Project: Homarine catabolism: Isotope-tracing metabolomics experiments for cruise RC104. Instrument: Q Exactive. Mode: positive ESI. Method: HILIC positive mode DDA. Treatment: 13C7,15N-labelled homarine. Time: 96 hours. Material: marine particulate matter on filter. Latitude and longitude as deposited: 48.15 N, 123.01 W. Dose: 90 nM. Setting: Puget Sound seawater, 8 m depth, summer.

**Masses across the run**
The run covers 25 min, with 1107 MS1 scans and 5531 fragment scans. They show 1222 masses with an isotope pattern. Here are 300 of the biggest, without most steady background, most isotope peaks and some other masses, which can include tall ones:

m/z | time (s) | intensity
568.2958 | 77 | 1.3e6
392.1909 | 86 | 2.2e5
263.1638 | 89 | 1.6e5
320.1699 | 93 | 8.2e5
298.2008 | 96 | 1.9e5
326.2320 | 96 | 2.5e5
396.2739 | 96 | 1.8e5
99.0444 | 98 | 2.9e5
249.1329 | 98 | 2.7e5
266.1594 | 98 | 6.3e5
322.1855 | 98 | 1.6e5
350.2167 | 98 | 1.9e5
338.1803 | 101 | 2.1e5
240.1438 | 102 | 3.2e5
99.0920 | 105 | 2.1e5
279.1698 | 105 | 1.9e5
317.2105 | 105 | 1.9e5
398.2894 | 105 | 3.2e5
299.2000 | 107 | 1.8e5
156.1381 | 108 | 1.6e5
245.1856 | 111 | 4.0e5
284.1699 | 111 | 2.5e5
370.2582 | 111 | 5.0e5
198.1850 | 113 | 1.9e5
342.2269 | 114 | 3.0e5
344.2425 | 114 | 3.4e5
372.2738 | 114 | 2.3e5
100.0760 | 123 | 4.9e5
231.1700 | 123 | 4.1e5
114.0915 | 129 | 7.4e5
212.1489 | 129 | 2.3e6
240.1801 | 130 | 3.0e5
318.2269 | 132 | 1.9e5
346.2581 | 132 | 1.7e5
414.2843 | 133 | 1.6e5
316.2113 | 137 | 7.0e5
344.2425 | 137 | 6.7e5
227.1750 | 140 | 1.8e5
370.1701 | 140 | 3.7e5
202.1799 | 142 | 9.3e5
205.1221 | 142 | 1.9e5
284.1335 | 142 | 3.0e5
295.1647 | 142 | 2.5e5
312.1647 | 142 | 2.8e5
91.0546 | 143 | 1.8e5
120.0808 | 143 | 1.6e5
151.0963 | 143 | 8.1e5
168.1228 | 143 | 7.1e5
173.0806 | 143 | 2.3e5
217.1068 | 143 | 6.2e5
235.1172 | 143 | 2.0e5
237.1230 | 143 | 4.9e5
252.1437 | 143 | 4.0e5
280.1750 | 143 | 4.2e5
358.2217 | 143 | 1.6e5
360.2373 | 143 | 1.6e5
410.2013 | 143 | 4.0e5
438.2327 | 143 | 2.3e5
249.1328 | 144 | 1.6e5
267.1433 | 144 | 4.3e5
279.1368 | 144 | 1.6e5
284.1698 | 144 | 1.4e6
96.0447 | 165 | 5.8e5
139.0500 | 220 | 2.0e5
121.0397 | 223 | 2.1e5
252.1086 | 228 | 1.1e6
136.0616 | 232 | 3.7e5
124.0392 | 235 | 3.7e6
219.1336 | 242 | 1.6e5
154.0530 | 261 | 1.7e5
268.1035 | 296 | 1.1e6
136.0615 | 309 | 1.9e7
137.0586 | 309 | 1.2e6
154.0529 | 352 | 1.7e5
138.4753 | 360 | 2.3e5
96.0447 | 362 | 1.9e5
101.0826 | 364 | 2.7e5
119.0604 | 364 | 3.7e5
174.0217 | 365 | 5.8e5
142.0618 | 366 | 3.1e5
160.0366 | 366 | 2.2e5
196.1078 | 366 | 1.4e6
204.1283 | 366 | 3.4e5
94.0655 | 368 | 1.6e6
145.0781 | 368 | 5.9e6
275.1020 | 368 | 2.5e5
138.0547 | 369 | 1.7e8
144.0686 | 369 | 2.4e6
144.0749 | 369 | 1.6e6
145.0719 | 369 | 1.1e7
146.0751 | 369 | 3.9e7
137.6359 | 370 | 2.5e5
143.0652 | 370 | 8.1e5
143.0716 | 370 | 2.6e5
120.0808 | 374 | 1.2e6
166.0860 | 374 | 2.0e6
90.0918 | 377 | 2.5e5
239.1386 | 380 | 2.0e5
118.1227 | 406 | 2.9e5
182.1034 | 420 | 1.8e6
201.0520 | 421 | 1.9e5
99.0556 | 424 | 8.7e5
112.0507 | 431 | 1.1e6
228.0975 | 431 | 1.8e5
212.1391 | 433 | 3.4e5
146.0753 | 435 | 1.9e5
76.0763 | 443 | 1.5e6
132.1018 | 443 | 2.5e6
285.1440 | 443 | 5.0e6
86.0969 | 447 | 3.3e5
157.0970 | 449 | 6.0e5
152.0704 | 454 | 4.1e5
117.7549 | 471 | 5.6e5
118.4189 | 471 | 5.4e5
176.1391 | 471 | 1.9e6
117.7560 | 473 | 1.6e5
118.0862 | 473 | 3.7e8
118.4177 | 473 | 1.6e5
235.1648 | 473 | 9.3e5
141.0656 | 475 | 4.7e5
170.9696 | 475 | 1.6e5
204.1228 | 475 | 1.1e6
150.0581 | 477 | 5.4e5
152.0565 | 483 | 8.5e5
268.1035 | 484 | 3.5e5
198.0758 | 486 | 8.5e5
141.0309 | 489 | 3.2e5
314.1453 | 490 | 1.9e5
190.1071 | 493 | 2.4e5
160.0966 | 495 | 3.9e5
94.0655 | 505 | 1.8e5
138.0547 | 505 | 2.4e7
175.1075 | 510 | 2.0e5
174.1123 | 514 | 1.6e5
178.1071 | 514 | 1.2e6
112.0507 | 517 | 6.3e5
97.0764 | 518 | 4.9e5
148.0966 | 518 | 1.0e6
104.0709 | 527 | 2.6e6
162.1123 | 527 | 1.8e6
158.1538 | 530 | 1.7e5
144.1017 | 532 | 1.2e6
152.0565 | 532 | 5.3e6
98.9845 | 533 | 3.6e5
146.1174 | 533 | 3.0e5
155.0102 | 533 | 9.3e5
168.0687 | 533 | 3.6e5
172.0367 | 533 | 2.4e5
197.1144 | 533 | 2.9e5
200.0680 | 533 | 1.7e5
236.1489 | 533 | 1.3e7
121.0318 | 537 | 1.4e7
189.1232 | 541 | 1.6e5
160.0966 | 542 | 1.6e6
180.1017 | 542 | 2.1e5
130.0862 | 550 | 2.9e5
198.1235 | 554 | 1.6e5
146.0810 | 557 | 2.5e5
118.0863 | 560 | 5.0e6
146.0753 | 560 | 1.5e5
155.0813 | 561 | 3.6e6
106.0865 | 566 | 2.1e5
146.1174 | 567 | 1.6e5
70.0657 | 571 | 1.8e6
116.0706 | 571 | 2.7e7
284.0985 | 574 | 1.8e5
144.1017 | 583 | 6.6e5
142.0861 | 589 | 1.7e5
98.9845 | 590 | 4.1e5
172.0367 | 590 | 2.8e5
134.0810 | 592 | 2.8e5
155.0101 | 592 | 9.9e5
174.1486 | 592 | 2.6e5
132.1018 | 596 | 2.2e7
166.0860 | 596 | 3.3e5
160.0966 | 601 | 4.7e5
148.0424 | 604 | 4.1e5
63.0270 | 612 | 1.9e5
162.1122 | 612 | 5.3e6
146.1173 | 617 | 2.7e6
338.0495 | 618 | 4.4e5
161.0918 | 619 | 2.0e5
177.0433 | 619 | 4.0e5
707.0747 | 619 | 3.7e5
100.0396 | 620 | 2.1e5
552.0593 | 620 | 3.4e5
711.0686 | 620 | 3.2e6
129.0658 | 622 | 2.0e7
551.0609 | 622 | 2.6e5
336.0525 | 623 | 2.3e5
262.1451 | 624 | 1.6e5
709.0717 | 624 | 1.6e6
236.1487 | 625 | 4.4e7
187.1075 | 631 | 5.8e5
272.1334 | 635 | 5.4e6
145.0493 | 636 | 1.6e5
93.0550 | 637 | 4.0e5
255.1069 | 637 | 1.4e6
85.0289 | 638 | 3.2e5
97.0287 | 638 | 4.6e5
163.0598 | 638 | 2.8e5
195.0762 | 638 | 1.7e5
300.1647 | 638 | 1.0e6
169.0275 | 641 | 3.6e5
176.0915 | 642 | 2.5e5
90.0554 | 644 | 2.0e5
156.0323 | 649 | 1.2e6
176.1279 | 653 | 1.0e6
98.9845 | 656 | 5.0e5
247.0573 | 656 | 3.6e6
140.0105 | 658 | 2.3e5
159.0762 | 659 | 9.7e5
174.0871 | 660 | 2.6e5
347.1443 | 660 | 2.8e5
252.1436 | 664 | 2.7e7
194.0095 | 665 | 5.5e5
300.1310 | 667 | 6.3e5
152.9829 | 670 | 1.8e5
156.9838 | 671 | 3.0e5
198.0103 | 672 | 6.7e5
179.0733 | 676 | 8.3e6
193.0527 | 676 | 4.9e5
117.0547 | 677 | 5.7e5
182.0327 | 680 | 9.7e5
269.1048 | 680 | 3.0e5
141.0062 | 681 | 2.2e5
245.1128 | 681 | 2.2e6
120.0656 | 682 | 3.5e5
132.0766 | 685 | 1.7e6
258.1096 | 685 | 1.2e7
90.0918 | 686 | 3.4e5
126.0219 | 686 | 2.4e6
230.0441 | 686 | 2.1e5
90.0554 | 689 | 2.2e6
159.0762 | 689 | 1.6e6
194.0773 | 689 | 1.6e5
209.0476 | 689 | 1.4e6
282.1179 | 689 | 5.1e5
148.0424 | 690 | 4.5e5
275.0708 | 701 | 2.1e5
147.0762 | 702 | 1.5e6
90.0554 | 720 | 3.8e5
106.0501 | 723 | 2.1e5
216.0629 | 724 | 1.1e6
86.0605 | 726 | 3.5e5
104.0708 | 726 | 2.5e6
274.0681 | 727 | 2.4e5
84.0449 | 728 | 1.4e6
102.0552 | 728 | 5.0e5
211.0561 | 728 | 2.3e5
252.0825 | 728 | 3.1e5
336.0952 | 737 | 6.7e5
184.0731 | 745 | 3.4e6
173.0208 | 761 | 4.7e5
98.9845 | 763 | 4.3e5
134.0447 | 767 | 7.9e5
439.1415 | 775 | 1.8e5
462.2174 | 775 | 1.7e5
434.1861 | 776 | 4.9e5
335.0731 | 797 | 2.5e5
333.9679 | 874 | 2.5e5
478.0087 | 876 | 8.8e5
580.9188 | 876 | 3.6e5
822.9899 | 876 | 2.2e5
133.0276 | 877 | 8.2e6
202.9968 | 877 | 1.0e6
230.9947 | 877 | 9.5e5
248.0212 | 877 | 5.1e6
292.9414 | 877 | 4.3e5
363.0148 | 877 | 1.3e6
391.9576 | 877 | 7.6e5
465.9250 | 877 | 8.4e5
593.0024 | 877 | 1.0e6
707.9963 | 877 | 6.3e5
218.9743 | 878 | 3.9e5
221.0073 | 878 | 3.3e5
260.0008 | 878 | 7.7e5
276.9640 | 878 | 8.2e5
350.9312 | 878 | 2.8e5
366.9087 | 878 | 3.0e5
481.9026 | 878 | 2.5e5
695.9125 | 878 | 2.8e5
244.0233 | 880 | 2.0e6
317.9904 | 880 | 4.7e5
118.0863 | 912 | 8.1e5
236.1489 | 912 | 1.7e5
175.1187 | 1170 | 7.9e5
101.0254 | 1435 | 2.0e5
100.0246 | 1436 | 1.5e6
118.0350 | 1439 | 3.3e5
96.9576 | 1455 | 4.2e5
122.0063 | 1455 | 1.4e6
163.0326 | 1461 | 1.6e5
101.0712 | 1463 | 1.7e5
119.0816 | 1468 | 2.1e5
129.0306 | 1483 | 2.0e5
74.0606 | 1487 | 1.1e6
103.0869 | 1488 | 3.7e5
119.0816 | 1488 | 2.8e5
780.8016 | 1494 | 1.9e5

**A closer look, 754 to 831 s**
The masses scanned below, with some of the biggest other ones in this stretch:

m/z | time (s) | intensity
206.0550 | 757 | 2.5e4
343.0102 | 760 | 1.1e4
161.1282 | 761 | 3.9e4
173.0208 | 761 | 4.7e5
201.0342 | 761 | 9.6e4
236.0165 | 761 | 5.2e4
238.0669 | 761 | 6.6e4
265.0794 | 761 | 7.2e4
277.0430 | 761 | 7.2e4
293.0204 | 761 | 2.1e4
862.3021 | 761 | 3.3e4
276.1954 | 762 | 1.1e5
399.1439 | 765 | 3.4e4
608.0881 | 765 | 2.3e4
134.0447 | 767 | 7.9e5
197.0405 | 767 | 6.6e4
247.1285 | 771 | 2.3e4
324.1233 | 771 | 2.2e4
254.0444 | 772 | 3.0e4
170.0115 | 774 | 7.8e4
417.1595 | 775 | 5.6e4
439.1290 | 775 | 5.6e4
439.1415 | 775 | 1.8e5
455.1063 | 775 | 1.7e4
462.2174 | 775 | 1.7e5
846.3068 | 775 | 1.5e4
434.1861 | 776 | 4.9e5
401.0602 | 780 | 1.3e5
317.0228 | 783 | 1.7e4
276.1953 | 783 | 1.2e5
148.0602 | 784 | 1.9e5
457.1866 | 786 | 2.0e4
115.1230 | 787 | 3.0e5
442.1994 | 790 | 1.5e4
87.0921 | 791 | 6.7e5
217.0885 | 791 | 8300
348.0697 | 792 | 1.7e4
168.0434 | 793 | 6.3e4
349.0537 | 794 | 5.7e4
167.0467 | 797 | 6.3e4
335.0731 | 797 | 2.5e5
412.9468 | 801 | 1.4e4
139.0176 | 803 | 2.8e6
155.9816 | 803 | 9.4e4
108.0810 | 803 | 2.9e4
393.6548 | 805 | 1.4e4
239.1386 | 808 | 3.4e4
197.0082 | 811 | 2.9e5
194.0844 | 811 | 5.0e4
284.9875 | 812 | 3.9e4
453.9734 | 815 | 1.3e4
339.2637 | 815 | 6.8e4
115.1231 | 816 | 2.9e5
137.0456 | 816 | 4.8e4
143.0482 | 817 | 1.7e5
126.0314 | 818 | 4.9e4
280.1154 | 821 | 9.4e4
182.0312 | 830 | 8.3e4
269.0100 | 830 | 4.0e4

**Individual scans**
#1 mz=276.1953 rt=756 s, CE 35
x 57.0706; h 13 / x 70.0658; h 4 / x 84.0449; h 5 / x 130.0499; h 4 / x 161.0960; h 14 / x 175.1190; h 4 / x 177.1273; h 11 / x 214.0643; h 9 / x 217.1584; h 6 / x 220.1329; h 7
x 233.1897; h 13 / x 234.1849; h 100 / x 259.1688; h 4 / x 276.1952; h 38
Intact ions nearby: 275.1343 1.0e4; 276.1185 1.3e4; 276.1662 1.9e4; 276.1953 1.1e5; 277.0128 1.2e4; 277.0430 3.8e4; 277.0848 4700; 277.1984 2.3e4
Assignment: The ion is C17H26NO2+. Estimated probability 0.93.
Possible structures for C17H25NO2 [M+H]+ (probability): CC(C)(C)c1cc(C2CC(=O)N2)cc(C(C)(C)C)c1O (in silico), p=10%; 3-(3,5-ditert-butyl-2-hydroxyphenyl)prop-2-enamide, CC(C)(C)c1cc(C=CC(N)=O)c(O)c(C(C)(C)C)c1, p=3%; something else, p=87%
Annotated peaks: 276.1952: C17H26NO2+ (precursor); 259.1688: C17H23O2+ (loss of NH3); 234.1849: C15H24NO+ (loss of C2H2O); 233.1897: C16H25O+ (loss of HNCO); 220.1329: C13H18NO2+ (loss of C4H8); 217.1584: C15H21O+ (loss of C2H5NO); 177.1273: C12H17O+ (loss of C5H9NO); 161.0960: C11H13O+ (loss of C6H13NO); 84.0449: C4H6NO+ (loss of C13H20O); 70.0658: C4H8N+; 57.0706: C4H9+

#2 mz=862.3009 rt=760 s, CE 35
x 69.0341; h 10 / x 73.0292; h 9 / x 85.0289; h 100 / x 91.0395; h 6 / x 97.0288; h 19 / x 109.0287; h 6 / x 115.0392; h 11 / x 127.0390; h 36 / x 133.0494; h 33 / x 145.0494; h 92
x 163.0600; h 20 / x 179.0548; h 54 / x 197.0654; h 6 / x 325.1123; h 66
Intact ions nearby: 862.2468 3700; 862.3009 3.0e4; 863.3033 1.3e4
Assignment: Tentative composition C30H56NO27+. Estimated probability 0.51.
Annotated peaks: 197.0654: C6H13O7+; 179.0548: C6H11O6+; 163.0600: C6H11O5+; 145.0494: C6H9O4+; 133.0494: C5H9O4+; 127.0390: C6H7O3+; 115.0392: C5H7O3+; 109.0287: C6H5O2+; 97.0288: C5H5O2+; 91.0395: C3H7O3+; 85.0289: C4H5O2+; 73.0292: C3H5O2+; 69.0341: C4H5O+

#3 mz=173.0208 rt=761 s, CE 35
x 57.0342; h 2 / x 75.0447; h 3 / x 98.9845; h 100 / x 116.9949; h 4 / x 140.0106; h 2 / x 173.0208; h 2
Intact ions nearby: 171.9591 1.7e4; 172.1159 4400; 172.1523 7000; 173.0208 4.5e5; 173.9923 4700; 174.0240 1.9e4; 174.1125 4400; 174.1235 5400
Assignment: Ion C3H10O6P+, likely [M+H]+ of C3H9O6P; structure open. Estimated probability 0.97.
Possible structures for C3H9O6P [M+H]+ (probability): Glycerol 3-phosphate, O=P(O)(O)OCC(O)CO, p=31%; Glycerol 2-phosphate, O=P(O)(O)OC(CO)CO, p=13%; something else, p=56%
Annotated peaks: 173.0208: C3H10O6P+ (precursor); 116.9949: H6O5P+ (loss of C3H4O); 98.9845: H4O4P+ (loss of C3H6O2)

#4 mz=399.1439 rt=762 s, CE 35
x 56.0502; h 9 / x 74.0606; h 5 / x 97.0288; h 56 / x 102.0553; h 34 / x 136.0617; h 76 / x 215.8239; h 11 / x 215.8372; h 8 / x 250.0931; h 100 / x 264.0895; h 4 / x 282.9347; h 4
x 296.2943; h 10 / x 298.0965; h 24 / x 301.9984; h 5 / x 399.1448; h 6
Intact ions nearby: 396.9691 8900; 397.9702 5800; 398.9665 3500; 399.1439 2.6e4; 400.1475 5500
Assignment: S-adenosyl-L-methionine, C15H22N6O5S, [M+H]+, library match (level 2). SMILES C[S+](CCC(N)C(=O)[O-])CC1OC(n2cnc3c(N)ncnc32)C(O)C1O.
Annotated peaks: 399.1448: C15H23N6O5S+ (precursor); 298.0965: C11H16N5O3S+ (loss of C4H7NO2); 250.0931: C10H12N5O3+ (*CC1OC(n2cnc3c(N)ncnc32)C(O)C1O); 136.0617: C5H6N5+ protonated adenine; 102.0553: C4H8NO2+; 97.0288: C5H5O2+; 74.0606: C3H8NO+; 56.0502: C3H6N+

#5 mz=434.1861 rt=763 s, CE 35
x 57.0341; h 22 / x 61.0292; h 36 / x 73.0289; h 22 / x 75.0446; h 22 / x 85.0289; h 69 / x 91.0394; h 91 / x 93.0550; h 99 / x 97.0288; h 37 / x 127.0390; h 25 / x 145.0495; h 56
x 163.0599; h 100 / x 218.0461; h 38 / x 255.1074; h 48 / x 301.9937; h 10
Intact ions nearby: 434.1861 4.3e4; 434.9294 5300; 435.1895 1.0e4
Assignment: The ion is C15H32NO13+. Estimated probability 0.99. Class: Glycerolipids.
Annotated peaks: 255.1074: C9H19O8+ (loss of C6H13NO5); 218.0461: C11H8NO4+; 163.0599: C6H11O5+; 145.0495: C6H9O4+; 127.0390: C6H7O3+; 97.0288: C5H5O2+; 93.0550: C3H9O3+; 91.0394: C3H7O3+; 85.0289: C4H5O2+; 75.0446: C3H7O2+; 73.0289: C3H5O2+; 61.0292: C2H5O2+; 57.0341: C3H5O+

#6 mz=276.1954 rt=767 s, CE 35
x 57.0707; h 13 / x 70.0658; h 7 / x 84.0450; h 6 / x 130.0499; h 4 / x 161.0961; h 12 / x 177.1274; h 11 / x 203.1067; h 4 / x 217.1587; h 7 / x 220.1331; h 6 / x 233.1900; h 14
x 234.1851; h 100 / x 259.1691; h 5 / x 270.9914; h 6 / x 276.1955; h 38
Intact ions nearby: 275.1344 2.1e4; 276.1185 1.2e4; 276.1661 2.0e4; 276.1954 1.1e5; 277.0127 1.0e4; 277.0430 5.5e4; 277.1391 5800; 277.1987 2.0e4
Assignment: The ion is C17H26NO2+. Estimated probability 0.93.
Possible structures for C17H25NO2 [M+H]+ (probability): CC(C)(C)c1cc(C2CC(=O)N2)cc(C(C)(C)C)c1O (in silico), p=10%; 3-(3,5-ditert-butyl-2-hydroxyphenyl)prop-2-enamide, CC(C)(C)c1cc(C=CC(N)=O)c(O)c(C(C)(C)C)c1, p=3%; something else, p=87%
Annotated peaks: 276.1955: C17H26NO2+ (precursor); 259.1691: C17H23O2+ (loss of NH3); 234.1851: C15H24NO+ (loss of C2H2O); 233.1900: C16H25O+ (loss of HNCO); 220.1331: C13H18NO2+ (loss of C4H8); 217.1587: C15H21O+ (loss of C2H5NO); 177.1274: C12H17O+ (loss of C5H9NO); 161.0961: C11H13O+ (loss of C6H13NO); 84.0450: C4H6NO+ (loss of C13H20O); 70.0658: C4H8N+; 57.0707: C4H9+

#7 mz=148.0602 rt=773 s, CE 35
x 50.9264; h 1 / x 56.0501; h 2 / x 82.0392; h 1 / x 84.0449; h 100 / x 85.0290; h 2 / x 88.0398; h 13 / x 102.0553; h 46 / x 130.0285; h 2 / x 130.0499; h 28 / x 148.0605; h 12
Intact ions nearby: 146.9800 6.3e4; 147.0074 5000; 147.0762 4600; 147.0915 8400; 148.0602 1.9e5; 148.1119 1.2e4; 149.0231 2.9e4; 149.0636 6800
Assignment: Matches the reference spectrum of glutamic acid. Formula C5H9NO4, ion [M+H]+, structure O=C(O)C(N)CCC(=O)O. (Organic acids and derivatives > Carboxylic acids and derivatives).
Annotated peaks: 148.0605: C5H10NO4+ (precursor); 130.0499: C5H8NO3+ (loss of H2O); 102.0553: C4H8NO2+ (loss of CH2O2); 85.0290: C4H5O2+ (loss of CH5NO2); 84.0449: C4H6NO+ (loss of CH2O2 + H2O); 56.0501: C3H6N+ (loss of C2H4O4)

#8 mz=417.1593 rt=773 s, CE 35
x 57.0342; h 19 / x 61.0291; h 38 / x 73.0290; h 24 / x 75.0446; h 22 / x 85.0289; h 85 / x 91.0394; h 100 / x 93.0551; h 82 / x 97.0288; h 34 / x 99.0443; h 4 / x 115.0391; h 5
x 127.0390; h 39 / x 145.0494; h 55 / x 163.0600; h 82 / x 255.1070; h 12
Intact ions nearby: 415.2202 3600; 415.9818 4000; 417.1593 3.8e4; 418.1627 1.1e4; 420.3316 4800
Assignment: Comes out with scan 5, and together they fit one molecule, C15H28O13, as [M+NH4]+ there and [M+H]+ here. That would make the ion C15H29O13+.
Annotated peaks: 255.1070: C9H19O8+ (loss of C6H10O5); 163.0600: C6H11O5+; 145.0494: C6H9O4+; 127.0390: C6H7O3+; 115.0391: C5H7O3+; 99.0443: C5H7O2+; 97.0288: C5H5O2+; 93.0551: C3H9O3+; 91.0394: C3H7O3+; 85.0289: C4H5O2+; 75.0446: C3H7O2+; 73.0290: C3H5O2+; 61.0291: C2H5O2+; 57.0342: C3H5O+

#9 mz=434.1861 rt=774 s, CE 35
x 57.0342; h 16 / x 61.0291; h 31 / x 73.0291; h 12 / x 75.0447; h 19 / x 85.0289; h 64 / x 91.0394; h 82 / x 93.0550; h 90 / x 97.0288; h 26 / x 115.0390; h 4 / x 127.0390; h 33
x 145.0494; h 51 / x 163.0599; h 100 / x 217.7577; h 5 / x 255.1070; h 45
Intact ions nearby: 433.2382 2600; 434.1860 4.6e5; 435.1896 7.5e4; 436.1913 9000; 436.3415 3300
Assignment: Appears at about the same time as scan 8, and the two masses fit one molecule, C15H28O13, as [M+H]+ there and [M+NH4]+ here. The ion is then C15H32NO13+.
Possible structures for C15H28O13 [M+NH4]+ (probability): OCC(O)COC1OC(COC2OC(CO)C(O)C(O)C2O)C(O)C(O)C1O, p=9%; OCC1OC(OCC(O)COC2OC(CO)C(O)C(O)C2O)C(O)C(O)C1O, p=5%; 2-(D-glucopyranosyloxy)-3-hydroxypropyl D-galactopyranoside, OCC(COC1OC(CO)C(O)C(O)C1O)OC1OC(CO)C(O)C(O)C1O, p=4%; something else, p=82%
Annotated peaks: 255.1070: C9H19O8+ (loss of C6H13NO5); 163.0599: C6H11O5+; 145.0494: C6H9O4+; 127.0390: C6H7O3+; 115.0390: C5H7O3+; 97.0288: C5H5O2+; 93.0550: C3H9O3+; 91.0394: C3H7O3+; 85.0289: C4H5O2+; 75.0447: C3H7O2+; 73.0291: C3H5O2+; 61.0291: C2H5O2+; 57.0342: C3H5O+

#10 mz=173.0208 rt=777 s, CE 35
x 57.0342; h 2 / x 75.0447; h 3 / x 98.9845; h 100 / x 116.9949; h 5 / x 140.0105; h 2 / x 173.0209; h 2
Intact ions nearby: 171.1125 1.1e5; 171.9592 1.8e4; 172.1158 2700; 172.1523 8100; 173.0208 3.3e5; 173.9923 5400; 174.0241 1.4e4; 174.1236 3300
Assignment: Ion C3H10O6P+, likely [M+H]+ of C3H9O6P; structure open. Estimated probability 0.97.
Possible structures for C3H9O6P [M+H]+ (probability): Glycerol 3-phosphate, O=P(O)(O)OCC(O)CO, p=31%; Glycerol 2-phosphate, O=P(O)(O)OC(CO)CO, p=13%; something else, p=56%
Annotated peaks: 173.0209: C3H10O6P+ (precursor); 116.9949: H6O5P+ (loss of C3H4O); 98.9845: H4O4P+ (loss of C3H6O2)

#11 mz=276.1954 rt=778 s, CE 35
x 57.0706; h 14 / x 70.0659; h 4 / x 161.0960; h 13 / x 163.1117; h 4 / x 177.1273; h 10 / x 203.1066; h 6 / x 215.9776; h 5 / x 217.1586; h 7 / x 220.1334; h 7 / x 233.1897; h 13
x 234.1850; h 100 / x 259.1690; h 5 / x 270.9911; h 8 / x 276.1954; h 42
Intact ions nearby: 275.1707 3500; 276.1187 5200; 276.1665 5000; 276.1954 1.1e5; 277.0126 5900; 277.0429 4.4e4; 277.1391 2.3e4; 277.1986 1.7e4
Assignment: The ion is C17H26NO2+. Estimated probability 0.93.
Possible structures for C17H25NO2 [M+H]+ (probability): CC(C)(C)c1cc(C2CC(=O)N2)cc(C(C)(C)C)c1O (in silico), p=10%; 3-(3,5-ditert-butyl-2-hydroxyphenyl)prop-2-enamide, CC(C)(C)c1cc(C=CC(N)=O)c(O)c(C(C)(C)C)c1, p=3%; something else, p=87%
Annotated peaks: 276.1954: C17H26NO2+ (precursor); 259.1690: C17H23O2+ (loss of NH3); 234.1850: C15H24NO+ (loss of C2H2O); 233.1897: C16H25O+ (loss of HNCO); 220.1334: C13H18NO2+ (loss of C4H8); 217.1586: C15H21O+ (loss of C2H5NO); 203.1066: C13H15O2+ (loss of C4H11N); 177.1273: C12H17O+ (loss of C5H9NO); 161.0960: C11H13O+ (loss of C6H13NO); 57.0706: C4H9+

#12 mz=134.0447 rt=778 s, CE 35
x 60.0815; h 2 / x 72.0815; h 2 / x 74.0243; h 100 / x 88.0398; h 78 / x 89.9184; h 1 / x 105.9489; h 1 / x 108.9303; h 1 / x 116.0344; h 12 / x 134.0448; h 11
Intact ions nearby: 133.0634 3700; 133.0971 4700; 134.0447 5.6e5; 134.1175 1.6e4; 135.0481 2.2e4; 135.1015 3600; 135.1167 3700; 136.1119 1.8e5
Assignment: Aspartic acid, NC(CC(=O)O)C(=O)O; C4H7NO4, [M+H]+. No standard was run. Estimated probability 0.97. Class: Carboxylic acids and derivatives.
Possible structures for C4H7NO4 [M+H]+ (probability): Aspartic acid, NC(CC(=O)O)C(=O)O, p=97%; something else, p=3%
Annotated peaks: 134.0448: C4H8NO4+ (precursor); 116.0344: C4H6NO3+ (loss of H2O); 88.0398: C3H6NO2+ (loss of CH2O2); 74.0243: C2H4NO2+ (loss of C2H4O2)

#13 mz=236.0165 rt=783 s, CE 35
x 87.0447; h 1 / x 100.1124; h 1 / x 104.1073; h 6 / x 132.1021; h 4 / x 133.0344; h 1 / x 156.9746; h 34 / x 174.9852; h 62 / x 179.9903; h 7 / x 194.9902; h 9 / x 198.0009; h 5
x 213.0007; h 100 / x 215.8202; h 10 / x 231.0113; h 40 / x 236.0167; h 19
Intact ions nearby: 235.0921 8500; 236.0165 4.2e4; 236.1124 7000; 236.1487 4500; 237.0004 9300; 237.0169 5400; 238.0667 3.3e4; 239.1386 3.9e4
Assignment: Tentative composition C8H7NNaO6+. Another ion of the same compound would help confirm this. Some main peaks are unassigned, so the spectrum may be mixed.

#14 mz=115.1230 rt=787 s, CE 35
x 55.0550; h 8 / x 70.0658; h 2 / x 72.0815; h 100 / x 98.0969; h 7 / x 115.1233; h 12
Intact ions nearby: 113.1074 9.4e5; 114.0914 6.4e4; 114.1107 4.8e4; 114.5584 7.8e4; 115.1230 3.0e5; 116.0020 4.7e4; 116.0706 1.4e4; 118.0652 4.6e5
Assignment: Ion C6H15N2+, likely [M+H]+ of C6H14N2; structure open. Estimated probability 0.74.
Possible structures for C6H14N2 [M+H]+ (probability): 2,4,5-trimethylimidazolidine, CC1NC(C)C(C)N1, p=5%; 2-methyl-1,3-diazepane, CC1NCCCCN1, p=4%; N'-ethenylbutane-1,4-diamine, C=CNCCCCN, p=4%; 2-(aziridin-1-yl)-2-methylpropan-1-amine, CC(C)(CN)N1CC1, p=3%; something else, p=84%
Annotated peaks: 115.1233: C6H15N2+ (precursor); 98.0969: C6H12N+ (loss of NH3); 72.0815: C4H10N+ (loss of C2H5N); 55.0550: C4H7+ (loss of C2H8N2)

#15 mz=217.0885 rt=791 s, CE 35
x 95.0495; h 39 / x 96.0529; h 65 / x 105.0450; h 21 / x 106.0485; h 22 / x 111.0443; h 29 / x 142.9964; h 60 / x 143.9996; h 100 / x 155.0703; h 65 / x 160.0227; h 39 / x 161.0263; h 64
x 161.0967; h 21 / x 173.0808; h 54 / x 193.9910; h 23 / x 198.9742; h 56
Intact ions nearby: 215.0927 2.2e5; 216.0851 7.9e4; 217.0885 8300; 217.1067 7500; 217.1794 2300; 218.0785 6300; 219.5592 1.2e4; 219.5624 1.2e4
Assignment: Neutral losses: C4H8 to 161.0263. By mass alone: 155.0703 C8H11O3+, 111.0443 C6H7O2+, 95.0495 C6H7O+. The spectrum may be mixed.

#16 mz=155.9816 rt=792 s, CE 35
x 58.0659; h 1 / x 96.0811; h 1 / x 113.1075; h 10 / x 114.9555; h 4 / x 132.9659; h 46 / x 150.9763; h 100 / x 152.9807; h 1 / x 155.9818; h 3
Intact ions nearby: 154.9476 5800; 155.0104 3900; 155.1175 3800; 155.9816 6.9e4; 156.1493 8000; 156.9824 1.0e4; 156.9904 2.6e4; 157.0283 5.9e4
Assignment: Reads as inorganic or metal-containing ion. Estimated probability 0.80.

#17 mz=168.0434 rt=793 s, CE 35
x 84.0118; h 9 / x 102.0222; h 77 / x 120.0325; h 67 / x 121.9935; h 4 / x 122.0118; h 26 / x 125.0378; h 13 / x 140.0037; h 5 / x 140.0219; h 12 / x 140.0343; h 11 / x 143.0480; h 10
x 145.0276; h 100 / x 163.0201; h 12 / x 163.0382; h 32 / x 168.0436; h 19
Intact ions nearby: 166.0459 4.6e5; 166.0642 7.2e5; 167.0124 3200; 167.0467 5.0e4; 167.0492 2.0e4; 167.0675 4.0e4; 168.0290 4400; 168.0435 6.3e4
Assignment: Neutral losses: HNCO to 125.0378.

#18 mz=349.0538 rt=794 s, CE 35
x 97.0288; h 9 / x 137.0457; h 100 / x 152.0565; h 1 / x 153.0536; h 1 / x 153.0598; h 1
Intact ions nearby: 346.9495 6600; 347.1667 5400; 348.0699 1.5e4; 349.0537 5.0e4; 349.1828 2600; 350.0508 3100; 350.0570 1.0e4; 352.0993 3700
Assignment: Likely Inosine-5'-monophosphate, O=c1nc[nH]c2c1ncn2C1OC(COP(=O)(O)O)C(O)C1O (C10H13N4O8P, [M+H]+). Estimated probability 0.88. Class: Purine nucleotides.
Possible structures for C10H13N4O8P [M+H]+ (probability): Inosine-5'-monophosphate, O=c1nc[nH]c2c1ncn2C1OC(COP(=O)(O)O)C(O)C1O, p=88%; something else, p=12%
Annotated peaks: 97.0288: C5H5O2+

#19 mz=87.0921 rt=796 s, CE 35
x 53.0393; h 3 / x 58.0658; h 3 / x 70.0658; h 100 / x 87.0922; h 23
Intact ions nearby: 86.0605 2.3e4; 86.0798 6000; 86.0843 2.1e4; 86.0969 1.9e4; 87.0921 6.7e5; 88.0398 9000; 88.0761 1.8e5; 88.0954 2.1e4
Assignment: Ion C4H11N2+, likely [M+H]+ of C4H10N2; structure open. Estimated probability 0.85.
Possible structures for C4H10N2 [M+H]+ (probability): 2-methylprop-1-ene-1,1-diamine, CC(C)=C(N)N, p=11%; 1-imino-2-methylpropan-2-amine, CC(C)(N)C=N, p=4%; but-3-ene-1,1-diamine, C=CCC(N)N, p=4%; 2-(methylideneamino)propan-2-amine, C=NC(C)(C)N, p=4%; pyrrolidin-3-amine, NC1CCNC1, p=3%; something else, p=74%
Annotated peaks: 87.0922: C4H11N2+ (precursor); 70.0658: C4H8N+ (loss of NH3)

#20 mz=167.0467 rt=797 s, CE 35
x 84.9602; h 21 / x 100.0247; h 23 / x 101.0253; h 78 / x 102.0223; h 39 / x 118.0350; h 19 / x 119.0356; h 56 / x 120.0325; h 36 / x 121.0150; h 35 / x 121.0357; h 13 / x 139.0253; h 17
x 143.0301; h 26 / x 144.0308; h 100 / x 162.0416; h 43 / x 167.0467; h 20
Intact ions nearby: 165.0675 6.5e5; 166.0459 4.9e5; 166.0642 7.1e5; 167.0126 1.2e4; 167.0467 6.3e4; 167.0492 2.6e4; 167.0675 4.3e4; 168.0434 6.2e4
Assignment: Tentative composition C5H12O4P+. Another ion of the same compound would help confirm this. Some main peaks are unassigned, so the spectrum may be mixed. The spectrum may be mixed.

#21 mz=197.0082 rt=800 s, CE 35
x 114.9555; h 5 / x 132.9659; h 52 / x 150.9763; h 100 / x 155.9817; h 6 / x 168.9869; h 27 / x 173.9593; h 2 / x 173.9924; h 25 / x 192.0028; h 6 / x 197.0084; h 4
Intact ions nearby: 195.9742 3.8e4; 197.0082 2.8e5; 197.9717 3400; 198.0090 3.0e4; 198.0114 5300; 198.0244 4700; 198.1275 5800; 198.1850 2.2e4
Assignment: Reads as inorganic or metal-containing ion. Estimated probability 0.80.

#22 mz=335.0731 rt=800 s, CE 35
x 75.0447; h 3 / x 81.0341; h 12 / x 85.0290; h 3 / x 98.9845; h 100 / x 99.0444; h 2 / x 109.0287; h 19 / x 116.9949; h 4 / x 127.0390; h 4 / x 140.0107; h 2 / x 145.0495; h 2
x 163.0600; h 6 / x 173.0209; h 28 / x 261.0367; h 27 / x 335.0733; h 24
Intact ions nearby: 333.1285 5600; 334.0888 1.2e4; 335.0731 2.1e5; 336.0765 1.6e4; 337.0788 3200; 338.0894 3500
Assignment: Ion C9H20O11P+, likely [M+H]+ of C9H19O11P; structure open. Estimated probability 1.00.
Possible structures for C9H19O11P [M+H]+ (probability): Glycerylphosphoinositol, O=P(O)(OCC(O)CO)OC1C(O)C(O)C(O)C(O)C1O, p=39%; O=P(O)(OCC(O)CO)OC1OC(CO)C(O)C(O)C1O, p=4%; O=P(O)(OC(CO)CO)OC1C(O)C(O)C(O)C(O)C1O (in silico), p=3%; something else, p=54%
Annotated peaks: 335.0733: C9H20O11P+ (precursor); 261.0367: C6H14O9P+ (loss of C3H6O2); 173.0209: C3H10O6P+ (loss of C6H10O5); 163.0600: C6H11O5+ (loss of C3H9O6P); 127.0390: C6H7O3+; 109.0287: C6H5O2+; 98.9845: H4O4P+; 81.0341: C5H5O+

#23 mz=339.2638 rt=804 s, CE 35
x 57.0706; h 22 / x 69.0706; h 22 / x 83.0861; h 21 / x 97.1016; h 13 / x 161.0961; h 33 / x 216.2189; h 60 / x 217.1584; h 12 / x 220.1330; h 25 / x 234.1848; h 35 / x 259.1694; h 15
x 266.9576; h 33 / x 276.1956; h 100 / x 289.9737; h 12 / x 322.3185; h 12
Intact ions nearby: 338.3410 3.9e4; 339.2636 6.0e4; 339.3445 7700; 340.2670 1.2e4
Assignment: Tentative composition C19H35N2O3+. Estimated probability 0.56.
Annotated peaks: 276.1956: C17H26NO2+; 234.1848: C15H24NO+ (loss of C4H11NO2); 161.0961: C11H13O+; 97.1016: C7H13+; 83.0861: C6H11+; 69.0706: C5H9+; 57.0706: C4H9+

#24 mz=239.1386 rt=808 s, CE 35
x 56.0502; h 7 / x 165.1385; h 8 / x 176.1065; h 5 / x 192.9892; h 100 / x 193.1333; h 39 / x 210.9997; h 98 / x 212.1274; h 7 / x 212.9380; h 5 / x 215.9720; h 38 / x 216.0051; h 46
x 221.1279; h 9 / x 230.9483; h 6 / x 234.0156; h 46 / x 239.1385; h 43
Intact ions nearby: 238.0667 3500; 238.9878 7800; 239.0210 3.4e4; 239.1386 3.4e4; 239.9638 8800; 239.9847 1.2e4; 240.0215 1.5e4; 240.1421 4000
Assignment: The ion is C12H19N2O3+. This scan alone may not settle the call. Some main peaks are unassigned, so the spectrum may be mixed. The spectrum may be mixed.

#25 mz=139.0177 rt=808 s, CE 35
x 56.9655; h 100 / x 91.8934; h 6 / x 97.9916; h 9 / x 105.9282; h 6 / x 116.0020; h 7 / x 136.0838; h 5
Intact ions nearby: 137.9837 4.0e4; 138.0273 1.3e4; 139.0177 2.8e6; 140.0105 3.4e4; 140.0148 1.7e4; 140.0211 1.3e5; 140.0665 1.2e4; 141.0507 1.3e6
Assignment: Probably not a sample metabolite as such: calcium adduct ion, CaC4H7N2O+. This scan alone may not settle the call. Estimated probability 0.91.

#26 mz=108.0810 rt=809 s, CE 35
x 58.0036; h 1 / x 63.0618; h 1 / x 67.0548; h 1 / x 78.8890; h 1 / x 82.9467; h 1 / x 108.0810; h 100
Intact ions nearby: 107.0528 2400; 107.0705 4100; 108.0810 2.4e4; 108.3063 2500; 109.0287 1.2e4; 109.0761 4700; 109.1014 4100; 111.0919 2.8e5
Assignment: Tentative composition C7H10N+.

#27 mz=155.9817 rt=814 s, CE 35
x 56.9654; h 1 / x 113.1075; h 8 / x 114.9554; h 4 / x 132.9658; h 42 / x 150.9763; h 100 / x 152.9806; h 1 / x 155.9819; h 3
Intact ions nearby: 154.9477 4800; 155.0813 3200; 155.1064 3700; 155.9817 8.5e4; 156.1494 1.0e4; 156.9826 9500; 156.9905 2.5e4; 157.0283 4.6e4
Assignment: Reads as inorganic or metal-containing ion. Estimated probability 0.80.

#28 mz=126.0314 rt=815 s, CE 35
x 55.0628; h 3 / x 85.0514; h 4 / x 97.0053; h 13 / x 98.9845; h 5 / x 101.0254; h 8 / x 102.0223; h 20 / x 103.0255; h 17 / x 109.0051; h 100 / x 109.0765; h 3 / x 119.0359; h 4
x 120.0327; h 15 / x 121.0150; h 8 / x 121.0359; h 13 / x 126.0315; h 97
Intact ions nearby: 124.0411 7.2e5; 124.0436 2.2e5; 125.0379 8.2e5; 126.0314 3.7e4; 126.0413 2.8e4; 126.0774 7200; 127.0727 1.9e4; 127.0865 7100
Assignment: The ion is C2H9NO3P+. Estimated probability 1.00. Class: Organic phosphonic acids and derivatives.
Annotated peaks: 126.0315: C2H9NO3P+ (precursor); 109.0051: C2H6O3P+ (loss of NH3); 97.0053: CH6O3P+ (loss of CH3N)

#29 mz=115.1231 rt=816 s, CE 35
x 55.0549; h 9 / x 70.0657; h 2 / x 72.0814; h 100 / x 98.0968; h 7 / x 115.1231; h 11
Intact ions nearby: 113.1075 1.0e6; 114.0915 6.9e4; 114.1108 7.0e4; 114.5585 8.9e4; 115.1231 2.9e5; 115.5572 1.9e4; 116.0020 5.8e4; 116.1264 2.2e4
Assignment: Ion C6H15N2+, likely [M+H]+ of C6H14N2; structure open. Estimated probability 0.74.
Possible structures for C6H14N2 [M+H]+ (probability): 2,4,5-trimethylimidazolidine, CC1NC(C)C(C)N1, p=5%; 2-methyl-1,3-diazepane, CC1NCCCCN1, p=4%; N'-ethenylbutane-1,4-diamine, C=CNCCCCN, p=4%; 2-(aziridin-1-yl)-2-methylpropan-1-amine, CC(C)(CN)N1CC1, p=3%; something else, p=84%
Annotated peaks: 115.1231: C6H15N2+ (precursor); 98.0968: C6H12N+ (loss of NH3); 72.0814: C4H10N+ (loss of C2H5N); 55.0549: C4H7+ (loss of C2H8N2)

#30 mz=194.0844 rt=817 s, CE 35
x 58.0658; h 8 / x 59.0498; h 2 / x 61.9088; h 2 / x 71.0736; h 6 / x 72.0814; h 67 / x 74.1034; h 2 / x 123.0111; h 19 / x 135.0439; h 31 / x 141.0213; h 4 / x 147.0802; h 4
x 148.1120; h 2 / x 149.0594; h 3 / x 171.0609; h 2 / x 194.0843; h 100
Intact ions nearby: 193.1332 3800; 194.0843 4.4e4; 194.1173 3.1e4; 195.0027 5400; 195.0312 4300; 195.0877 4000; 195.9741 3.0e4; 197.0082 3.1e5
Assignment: Tentative composition C7H16NO3S+. Estimated probability 0.77.
Annotated peaks: 194.0843: C7H16NO3S+ (precursor); 123.0111: C3H7O3S+ (loss of C4H9N); 72.0814: C4H10N+ (loss of C3H6O3S); 58.0658: C3H8N+ (loss of C4H8O3S)

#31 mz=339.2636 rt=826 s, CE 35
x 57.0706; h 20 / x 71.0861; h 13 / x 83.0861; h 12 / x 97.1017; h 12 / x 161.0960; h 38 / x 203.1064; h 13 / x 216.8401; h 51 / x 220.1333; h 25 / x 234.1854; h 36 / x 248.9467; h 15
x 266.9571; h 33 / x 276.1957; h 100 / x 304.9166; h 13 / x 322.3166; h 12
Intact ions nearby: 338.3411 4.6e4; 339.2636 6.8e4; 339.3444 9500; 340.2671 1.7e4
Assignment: Tentative composition C19H35N2O3+. Estimated probability 0.56.
Annotated peaks: 276.1957: C17H26NO2+; 234.1854: C15H24NO+ (loss of C4H11NO2); 161.0960: C11H13O+; 97.1017: C7H13+; 83.0861: C6H11+; 71.0861: C5H11+; 57.0706: C4H9+

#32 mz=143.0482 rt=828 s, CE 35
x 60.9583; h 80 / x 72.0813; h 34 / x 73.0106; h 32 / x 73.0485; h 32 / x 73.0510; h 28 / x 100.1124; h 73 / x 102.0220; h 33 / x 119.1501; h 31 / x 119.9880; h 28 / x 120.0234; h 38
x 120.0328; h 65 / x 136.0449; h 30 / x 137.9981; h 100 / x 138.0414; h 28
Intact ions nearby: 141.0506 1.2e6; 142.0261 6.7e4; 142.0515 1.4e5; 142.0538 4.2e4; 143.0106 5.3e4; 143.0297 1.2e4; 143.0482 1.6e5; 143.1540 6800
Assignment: No annotation.

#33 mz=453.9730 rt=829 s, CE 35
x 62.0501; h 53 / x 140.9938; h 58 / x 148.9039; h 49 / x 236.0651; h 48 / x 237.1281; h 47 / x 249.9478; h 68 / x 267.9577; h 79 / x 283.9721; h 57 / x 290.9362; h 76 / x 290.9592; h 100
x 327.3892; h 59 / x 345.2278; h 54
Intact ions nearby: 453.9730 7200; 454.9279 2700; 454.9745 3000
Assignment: Reads as inorganic or metal-containing ion. This scan alone may not settle the call. Estimated probability 0.78.

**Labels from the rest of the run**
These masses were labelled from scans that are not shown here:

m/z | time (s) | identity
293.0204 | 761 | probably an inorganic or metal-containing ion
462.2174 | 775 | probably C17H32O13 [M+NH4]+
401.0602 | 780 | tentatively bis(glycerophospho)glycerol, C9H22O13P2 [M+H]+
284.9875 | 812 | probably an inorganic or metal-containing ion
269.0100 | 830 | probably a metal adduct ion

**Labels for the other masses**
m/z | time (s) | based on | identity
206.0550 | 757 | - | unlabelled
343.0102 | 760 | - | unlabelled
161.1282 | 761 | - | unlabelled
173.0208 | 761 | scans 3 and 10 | probably C3H9O6P [M+H]+
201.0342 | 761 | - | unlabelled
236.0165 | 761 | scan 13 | tentatively C8H7NNaO6+ (the spectrum may be mixed)
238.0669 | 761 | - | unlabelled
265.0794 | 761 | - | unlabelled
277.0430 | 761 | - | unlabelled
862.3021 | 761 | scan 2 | tentatively C30H56NO27+
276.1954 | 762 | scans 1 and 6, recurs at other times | C17H26NO2+ (perhaps background, or a peak's tail)
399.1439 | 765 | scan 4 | putatively S-adenosyl-L-methionine, C15H22N6O5S [M+H]+
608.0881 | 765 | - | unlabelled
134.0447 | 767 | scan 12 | Aspartic acid, C4H7NO4 [M+H]+
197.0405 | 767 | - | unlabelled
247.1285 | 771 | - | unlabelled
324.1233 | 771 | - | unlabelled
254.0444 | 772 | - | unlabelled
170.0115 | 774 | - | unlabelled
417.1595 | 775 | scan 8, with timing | probably [M+H]+ of the molecule that gives 434.1861 (C15H28O13)
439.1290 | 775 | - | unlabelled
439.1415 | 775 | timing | probably [M+Na]+ of the molecule that gives 434.1861 (C15H28O13)
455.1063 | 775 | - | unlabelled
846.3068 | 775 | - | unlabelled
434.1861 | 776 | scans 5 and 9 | probably C15H28O13 [M+NH4]+
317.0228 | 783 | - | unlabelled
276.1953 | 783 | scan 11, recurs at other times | C17H26NO2+ (perhaps background, or a peak's tail)
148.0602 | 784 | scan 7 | putatively glutamic acid, C5H9NO4 [M+H]+
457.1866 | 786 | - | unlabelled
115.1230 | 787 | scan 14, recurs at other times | probably C6H14N2 [M+H]+ (perhaps background, or a peak's tail)
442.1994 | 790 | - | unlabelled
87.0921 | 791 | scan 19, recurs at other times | probably C4H10N2 [M+H]+ (perhaps background, or a peak's tail)
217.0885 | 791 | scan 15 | unlabelled
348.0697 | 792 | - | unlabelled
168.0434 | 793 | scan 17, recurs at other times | unlabelled (perhaps background, or a peak's tail)
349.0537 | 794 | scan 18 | likely Inosine-5'-monophosphate, C10H13N4O8P [M+H]+
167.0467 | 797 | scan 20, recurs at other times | tentatively C5H12O4P+ (the spectrum may be mixed) (perhaps background, or a peak's tail)
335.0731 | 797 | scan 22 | probably C9H19O11P [M+H]+
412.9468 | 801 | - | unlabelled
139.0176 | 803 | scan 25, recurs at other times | probably a calcium adduct ion (perhaps background, or a peak's tail)
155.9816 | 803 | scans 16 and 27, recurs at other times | probably an inorganic or metal-containing ion (perhaps background, or a peak's tail)
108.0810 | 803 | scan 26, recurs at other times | tentatively C7H10N+ (perhaps background, or a peak's tail)
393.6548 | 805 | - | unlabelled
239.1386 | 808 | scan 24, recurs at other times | probably C12H19N2O3+ (the spectrum may be mixed) (perhaps background, or a peak's tail)
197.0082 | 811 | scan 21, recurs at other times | probably an inorganic or metal-containing ion (perhaps background, or a peak's tail)
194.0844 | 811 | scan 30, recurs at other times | tentatively C7H16NO3S+ (perhaps background, or a peak's tail)
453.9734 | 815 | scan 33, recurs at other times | probably an inorganic or metal-containing ion (perhaps background, or a peak's tail)
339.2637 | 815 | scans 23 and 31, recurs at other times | tentatively C19H35N2O3+ (perhaps background, or a peak's tail)
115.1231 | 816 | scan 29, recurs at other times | probably C6H14N2 [M+H]+ (perhaps background, or a peak's tail)
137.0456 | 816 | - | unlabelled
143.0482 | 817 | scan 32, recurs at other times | unlabelled (perhaps background, or a peak's tail)
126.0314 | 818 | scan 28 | C2H9NO3P+
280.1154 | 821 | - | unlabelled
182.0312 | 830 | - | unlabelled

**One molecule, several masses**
- At 776 s, 3 masses probably come from one molecule, C15H28O13: 434.1861 [M+NH4]+, 417.1595 [M+H]+ and 439.1415 [M+Na]+.